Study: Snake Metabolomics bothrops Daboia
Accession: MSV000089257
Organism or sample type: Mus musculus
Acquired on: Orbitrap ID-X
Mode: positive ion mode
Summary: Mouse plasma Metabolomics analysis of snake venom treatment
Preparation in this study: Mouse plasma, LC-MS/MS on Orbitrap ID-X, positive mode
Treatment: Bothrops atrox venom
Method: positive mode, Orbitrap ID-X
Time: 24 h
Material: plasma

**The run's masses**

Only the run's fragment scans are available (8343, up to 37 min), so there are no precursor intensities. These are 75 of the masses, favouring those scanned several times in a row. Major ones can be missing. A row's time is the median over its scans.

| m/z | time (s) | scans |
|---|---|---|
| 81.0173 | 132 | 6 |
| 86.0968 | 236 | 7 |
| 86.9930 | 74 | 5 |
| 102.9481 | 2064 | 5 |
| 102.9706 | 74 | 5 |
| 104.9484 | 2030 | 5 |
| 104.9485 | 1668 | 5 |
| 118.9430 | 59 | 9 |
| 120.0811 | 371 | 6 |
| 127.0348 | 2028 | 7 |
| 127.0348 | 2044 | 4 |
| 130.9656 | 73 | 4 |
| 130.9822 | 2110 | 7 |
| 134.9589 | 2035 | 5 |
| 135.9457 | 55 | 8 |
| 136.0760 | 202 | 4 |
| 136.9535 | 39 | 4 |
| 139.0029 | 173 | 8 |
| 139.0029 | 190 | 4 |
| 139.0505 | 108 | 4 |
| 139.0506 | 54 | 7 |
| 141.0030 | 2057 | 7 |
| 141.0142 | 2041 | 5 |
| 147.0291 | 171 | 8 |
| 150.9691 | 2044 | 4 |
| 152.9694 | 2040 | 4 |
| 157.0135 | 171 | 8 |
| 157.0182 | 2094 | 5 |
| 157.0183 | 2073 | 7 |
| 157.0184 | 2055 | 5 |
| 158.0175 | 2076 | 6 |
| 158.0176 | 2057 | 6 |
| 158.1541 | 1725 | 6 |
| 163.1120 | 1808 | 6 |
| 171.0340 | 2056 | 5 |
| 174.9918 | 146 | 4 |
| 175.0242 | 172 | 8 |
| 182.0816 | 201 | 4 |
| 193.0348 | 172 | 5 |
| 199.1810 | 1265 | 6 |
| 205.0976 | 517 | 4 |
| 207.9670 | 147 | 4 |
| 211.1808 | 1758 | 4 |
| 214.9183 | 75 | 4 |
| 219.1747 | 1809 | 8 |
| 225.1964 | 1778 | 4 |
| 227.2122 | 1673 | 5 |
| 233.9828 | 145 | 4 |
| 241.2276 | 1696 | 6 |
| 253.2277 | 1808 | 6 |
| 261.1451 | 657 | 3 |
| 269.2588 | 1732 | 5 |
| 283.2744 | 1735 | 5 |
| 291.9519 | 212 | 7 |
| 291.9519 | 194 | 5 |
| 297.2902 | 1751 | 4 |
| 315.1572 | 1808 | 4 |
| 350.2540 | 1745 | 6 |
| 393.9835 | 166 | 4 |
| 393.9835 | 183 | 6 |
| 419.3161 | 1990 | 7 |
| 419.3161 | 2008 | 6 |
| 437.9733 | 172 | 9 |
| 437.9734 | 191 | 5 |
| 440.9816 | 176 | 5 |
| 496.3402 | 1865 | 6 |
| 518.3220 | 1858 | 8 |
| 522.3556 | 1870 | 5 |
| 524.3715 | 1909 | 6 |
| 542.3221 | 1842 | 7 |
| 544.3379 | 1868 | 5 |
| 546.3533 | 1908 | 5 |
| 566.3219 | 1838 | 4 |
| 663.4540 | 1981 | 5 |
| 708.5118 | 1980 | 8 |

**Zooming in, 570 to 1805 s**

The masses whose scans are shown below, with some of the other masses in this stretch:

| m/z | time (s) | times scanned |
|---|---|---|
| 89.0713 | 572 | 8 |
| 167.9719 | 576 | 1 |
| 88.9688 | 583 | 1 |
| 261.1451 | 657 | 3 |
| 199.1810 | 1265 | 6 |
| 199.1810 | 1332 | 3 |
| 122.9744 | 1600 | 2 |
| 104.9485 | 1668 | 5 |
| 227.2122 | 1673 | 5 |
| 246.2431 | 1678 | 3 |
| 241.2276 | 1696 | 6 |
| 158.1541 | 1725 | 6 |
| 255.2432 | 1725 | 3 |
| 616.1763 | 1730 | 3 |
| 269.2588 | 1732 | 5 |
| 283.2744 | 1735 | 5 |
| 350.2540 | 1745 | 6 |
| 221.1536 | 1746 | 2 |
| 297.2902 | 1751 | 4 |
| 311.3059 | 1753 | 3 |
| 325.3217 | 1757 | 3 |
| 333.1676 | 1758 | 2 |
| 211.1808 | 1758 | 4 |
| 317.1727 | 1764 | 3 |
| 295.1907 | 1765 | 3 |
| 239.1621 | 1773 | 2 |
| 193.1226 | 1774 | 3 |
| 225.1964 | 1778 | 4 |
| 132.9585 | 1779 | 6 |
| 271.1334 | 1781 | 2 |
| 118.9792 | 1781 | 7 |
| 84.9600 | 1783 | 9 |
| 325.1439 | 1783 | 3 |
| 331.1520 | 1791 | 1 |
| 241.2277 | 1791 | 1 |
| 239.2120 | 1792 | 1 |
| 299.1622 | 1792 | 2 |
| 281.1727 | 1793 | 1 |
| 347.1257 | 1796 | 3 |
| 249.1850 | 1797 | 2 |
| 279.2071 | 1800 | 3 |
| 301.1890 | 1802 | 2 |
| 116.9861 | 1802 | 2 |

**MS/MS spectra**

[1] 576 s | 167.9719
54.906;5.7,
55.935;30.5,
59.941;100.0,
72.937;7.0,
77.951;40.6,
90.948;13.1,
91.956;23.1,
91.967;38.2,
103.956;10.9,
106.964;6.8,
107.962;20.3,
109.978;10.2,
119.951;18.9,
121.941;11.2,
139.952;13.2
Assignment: Likely inorganic or metal-containing ion. Confidence 0.80.

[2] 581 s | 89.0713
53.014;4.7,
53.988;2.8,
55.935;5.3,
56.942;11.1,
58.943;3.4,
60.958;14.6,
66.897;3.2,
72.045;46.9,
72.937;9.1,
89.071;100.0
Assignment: Ion C3H9N2O+, likely [M+H]+ of C3H8N2O; structure open. Confidence 0.82.
Peaks:
m/z 89.071 precursor
m/z 72.045 C3H6NO+ (loss of NH3)
Structure candidates for C3H8N2O [M+H]+, most likely first:
0.15 1,1-Dimethylurea, CN(C)C(N)=O
0.08 ethylurea, CCNC(N)=O
0.06 alaninamide, CC(N)C(N)=O
0.05 beta-alaninamide, NCCC(N)=O
0.66 none of these

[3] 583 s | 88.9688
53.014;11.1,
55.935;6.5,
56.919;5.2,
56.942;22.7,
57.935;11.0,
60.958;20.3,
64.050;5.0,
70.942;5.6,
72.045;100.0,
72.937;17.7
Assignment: Likely inorganic or metal-containing ion. Confidence 0.80.

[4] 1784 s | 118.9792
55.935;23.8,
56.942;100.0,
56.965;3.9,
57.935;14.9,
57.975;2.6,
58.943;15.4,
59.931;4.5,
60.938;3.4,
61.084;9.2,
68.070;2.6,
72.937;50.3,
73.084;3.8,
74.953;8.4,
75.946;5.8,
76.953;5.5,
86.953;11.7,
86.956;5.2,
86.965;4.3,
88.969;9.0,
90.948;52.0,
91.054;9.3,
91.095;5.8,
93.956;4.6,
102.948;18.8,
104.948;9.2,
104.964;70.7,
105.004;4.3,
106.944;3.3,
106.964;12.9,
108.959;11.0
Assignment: Likely inorganic or metal-containing ion. Confidence 0.80.

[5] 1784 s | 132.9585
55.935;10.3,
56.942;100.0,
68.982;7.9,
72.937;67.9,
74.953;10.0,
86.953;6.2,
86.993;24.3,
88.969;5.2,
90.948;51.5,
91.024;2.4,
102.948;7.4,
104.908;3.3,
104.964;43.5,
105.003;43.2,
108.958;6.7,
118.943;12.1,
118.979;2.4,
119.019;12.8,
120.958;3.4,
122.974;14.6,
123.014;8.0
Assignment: Likely inorganic or metal-containing ion. Confidence 0.80.

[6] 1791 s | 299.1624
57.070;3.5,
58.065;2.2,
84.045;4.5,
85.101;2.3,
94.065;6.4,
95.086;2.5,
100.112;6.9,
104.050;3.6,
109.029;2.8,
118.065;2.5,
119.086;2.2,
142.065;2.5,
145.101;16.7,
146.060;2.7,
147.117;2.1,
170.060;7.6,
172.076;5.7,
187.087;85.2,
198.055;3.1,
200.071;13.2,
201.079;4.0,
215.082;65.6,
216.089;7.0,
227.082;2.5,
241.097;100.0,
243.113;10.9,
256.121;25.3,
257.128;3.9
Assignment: Ion formula C17H24NaO3+; adduct and structure open. Another ion of the same compound would help confirm this.

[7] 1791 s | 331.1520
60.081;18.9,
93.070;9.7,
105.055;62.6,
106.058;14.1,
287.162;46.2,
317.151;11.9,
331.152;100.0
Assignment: Best ion formula, uncertain: C17H24NaO5+. Confidence 0.51.
Peaks:
m/z 331.152 precursor
m/z 287.162 C16H24NaO3+ (loss of CO2)
m/z 105.055 C4H9O3+
m/z 93.070 C7H9+

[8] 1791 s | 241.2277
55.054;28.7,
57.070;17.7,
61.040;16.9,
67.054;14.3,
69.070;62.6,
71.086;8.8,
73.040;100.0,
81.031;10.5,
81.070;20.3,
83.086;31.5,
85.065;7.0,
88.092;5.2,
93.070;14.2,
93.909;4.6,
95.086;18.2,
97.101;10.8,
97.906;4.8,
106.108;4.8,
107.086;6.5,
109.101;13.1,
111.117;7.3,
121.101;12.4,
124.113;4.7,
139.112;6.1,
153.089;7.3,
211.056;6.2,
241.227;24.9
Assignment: Best ion formula, uncertain: C14H29N2O+. Confidence 0.76.
Peaks:
m/z 241.227 precursor
m/z 139.112 C9H15O+
m/z 124.113 C8H14N+
m/z 121.101 C9H13+
m/z 111.117 C8H15+
m/z 109.101 C8H13+
m/z 107.086 C8H11+
m/z 97.101 C7H13+
m/z 95.086 C7H11+
m/z 93.070 C7H9+
m/z 85.065 C5H9O+
m/z 83.086 C6H11+
m/z 81.070 C6H9+
m/z 73.040 C2H5N2O+
m/z 71.086 C5H11+
m/z 69.070 C5H9+
m/z 67.054 C5H7+
m/z 57.070 C4H9+
m/z 55.054 C4H7+

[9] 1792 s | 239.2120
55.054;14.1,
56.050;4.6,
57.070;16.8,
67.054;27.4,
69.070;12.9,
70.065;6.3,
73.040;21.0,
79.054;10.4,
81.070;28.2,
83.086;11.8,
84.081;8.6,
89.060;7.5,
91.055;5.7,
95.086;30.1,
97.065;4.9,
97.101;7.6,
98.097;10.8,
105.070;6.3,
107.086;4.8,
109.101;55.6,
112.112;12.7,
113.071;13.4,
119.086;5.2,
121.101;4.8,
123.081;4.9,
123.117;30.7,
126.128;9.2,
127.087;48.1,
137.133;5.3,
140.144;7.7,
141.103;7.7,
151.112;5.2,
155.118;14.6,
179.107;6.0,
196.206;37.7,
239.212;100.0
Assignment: Losses from the precursor: HNCO to 196.206. Formula candidates: C14H27N2O+ 0.73. If right, neutral C14H26N2O, [M+H]+. Under C14H27N2O+: assigned ions: 196.206 C13H26N+, 155.118 C8H15N2O+, 151.112 C10H15O+, 141.103 C7H13N2O+, 140.144 C9H18N+, 137.133 C10H17+, 127.087 C6H11N2O+, 126.128 C8H16N+, 123.117 C9H15+, 123.081 C8H11O+, 121.101 C9H13+, 119.086 C9H11+, 113.071 C5H9N2O+, 112.112 C7H14N+, 109.101 C8H13+, 107.086 C8H11+, 105.070 C8H9+, 98.097 C6H12N+, 97.101 C7H13+, 97.065 C6H9O+, 95.086 C7H11+, 91.055 C7H7+, 84.081 C5H10N+, 83.086 C6H11+, 81.070 C6H9+, 79.054 C6H7+, 73.040 C2H5N2O+, 70.065 C4H8N+, 69.070 C5H9+, 67.054 C5H7+, 57.070 C4H9+, 56.050 C3H6N+, 55.054 C4H7+.

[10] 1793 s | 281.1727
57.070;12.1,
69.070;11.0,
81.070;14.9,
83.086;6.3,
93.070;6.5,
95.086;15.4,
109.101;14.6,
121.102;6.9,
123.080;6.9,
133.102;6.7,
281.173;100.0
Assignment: Ion C14H26NaO4+, likely [M+Na]+ of C14H26O4; structure open. This scan alone may not settle the call. Confidence 0.74.
Peaks:
m/z 281.173 precursor
m/z 133.102 C10H13+
m/z 123.080 C8H11O+
m/z 121.102 C9H13+
m/z 109.101 C8H13+
m/z 95.086 C7H11+
m/z 93.070 C7H9+
m/z 83.086 C6H11+
m/z 81.070 C6H9+
m/z 69.070 C5H9+
m/z 57.070 C4H9+
Structure candidates for C14H26O4 [M+Na]+, most likely first:
0.35 Tetradecanedioic acid, O=C(O)CCCCCCCCCCCCC(=O)O
0.65 none of these

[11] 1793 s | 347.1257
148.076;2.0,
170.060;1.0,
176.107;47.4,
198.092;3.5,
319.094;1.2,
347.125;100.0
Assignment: Ion formula C20H20NaO4+; adduct and structure open. Another ion of the same compound would help confirm this.

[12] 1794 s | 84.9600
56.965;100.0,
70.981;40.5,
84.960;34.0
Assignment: Likely calcium adduct ion: CaCHO2+. Confidence 0.93.

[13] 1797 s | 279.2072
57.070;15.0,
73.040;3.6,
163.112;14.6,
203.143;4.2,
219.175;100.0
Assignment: Ion C16H27N2O2+, likely [M+H]+ of C16H26N2O2; structure open. Confidence 0.78. Likely class: Benzene and substituted derivatives.
Peaks:
m/z 219.175 C15H23O+ (loss of CH4N2O)
m/z 203.143 C14H19O+ (loss of C2H8N2O)
m/z 163.112 C11H15O+
m/z 57.070 C4H9+
Structure candidates for C16H26N2O2 [M+H]+, most likely first:
0.14 CN(Cc1cc(C(C)(C)C)c(O)c(C(C)(C)C)c1)N=O (in silico)
0.11 (3,5-ditert-butyl-4-hydroxyphenyl)methylurea, CC(C)(C)c1cc(CNC(N)=O)cc(C(C)(C)C)c1O
0.75 none of these

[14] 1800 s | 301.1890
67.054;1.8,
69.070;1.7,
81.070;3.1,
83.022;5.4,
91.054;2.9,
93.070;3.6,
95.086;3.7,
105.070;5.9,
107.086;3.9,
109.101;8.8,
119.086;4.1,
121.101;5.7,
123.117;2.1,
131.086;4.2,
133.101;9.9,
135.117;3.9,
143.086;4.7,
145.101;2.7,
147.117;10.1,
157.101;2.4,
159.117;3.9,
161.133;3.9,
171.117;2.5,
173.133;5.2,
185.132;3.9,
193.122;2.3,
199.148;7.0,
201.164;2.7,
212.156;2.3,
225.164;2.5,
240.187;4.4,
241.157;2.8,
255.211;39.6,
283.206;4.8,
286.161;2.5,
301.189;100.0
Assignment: Comes out with scan 13, and the two masses fit one molecule, C16H26N2O2, as [M+H]+ there and [M+Na]+ here. The ion is then C16H26N2NaO2+.
Peaks:
m/z 301.189 precursor
m/z 241.157 C15H22NaO+ (loss of CH4N2O)
m/z 201.164 C15H21+
m/z 199.148 C15H19+
m/z 193.122 C12H17O2+
m/z 185.132 C14H17+
m/z 173.133 C13H17+
m/z 171.117 C13H15+
m/z 161.133 C12H17+
m/z 159.117 C12H15+
m/z 157.101 C12H13+
m/z 147.117 C11H15+
m/z 145.101 C11H13+
m/z 143.086 C11H11+
m/z 135.117 C10H15+
m/z 133.101 C10H13+
m/z 131.086 C10H11+
m/z 123.117 C9H15+
m/z 121.101 C9H13+
m/z 119.086 C9H11+
m/z 109.101 C8H13+
m/z 107.086 C8H11+
m/z 105.070 C8H9+
m/z 95.086 C7H11+
m/z 93.070 C7H9+
m/z 91.054 C7H7+
m/z 81.070 C6H9+
m/z 69.070 C5H9+
m/z 67.054 C5H7+

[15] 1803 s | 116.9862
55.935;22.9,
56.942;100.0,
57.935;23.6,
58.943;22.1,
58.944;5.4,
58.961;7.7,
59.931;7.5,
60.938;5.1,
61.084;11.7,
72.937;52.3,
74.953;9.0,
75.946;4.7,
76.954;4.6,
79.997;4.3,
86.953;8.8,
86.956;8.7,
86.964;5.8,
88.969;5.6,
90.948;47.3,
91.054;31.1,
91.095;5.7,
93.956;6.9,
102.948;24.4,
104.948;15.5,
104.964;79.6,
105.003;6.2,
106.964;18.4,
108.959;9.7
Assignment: Likely inorganic or metal-containing ion. Confidence 0.80.

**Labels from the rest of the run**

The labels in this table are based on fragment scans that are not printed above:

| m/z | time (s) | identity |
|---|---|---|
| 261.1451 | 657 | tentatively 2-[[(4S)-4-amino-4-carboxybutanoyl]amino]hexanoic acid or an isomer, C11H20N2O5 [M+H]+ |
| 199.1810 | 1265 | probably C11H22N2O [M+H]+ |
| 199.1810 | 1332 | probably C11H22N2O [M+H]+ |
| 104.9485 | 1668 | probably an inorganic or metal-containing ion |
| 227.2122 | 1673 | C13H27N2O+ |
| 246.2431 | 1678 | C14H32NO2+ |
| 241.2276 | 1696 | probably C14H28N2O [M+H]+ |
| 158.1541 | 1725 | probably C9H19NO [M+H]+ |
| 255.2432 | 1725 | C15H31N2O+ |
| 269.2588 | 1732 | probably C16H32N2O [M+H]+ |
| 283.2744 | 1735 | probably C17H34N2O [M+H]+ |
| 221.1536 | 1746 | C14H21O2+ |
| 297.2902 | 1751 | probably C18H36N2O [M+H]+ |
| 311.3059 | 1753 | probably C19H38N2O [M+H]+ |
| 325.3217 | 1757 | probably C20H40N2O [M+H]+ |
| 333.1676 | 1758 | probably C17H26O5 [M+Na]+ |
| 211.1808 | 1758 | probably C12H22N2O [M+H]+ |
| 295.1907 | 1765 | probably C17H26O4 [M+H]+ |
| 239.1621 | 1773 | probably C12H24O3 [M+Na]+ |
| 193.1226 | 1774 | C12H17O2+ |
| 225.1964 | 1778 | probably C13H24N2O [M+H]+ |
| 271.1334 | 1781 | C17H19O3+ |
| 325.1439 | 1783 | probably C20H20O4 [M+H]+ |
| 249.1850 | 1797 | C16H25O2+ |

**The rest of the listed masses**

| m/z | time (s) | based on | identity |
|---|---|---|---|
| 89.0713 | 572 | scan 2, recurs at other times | probably C3H8N2O [M+H]+ (perhaps background, or a peak's tail) |
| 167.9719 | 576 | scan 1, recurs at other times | probably an inorganic or metal-containing ion (perhaps background, or a peak's tail) |
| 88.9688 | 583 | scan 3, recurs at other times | probably an inorganic or metal-containing ion (perhaps background, or a peak's tail) |
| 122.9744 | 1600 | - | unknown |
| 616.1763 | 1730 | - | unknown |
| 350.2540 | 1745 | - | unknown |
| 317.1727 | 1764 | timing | probably [M+Na]+ of the molecule that gives 295.1907 (C17H26O4) |
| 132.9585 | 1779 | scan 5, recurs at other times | probably an inorganic or metal-containing ion (perhaps background, or a peak's tail) |
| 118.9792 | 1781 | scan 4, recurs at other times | probably an inorganic or metal-containing ion (perhaps background, or a peak's tail) |
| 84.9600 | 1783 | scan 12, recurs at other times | probably a calcium adduct ion (perhaps background, or a peak's tail) |
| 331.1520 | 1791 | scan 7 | tentatively C17H24NaO5+ |
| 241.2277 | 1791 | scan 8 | tentatively C14H29N2O+ |
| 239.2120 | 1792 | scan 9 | unknown |
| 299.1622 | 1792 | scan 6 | probably C17H24NaO3+ |
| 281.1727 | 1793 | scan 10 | probably C14H26O4 [M+Na]+ |
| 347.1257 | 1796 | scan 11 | probably C20H20NaO4+ |
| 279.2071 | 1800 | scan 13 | probably C16H26N2O2 [M+H]+ |
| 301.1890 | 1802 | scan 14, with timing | probably [M+Na]+ of the molecule that gives 279.2071 (C16H26N2O2) |
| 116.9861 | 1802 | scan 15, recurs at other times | probably an inorganic or metal-containing ion (perhaps background, or a peak's tail) |

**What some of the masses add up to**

- At 1765 s, 2 masses probably come from one molecule, C17H26O4: 295.1907 [M+H]+ and 317.1727 [M+Na]+.
- At 1800 s, 2 masses probably come from one molecule, C16H26N2O2: 279.2071 [M+H]+ and 301.1890 [M+Na]+.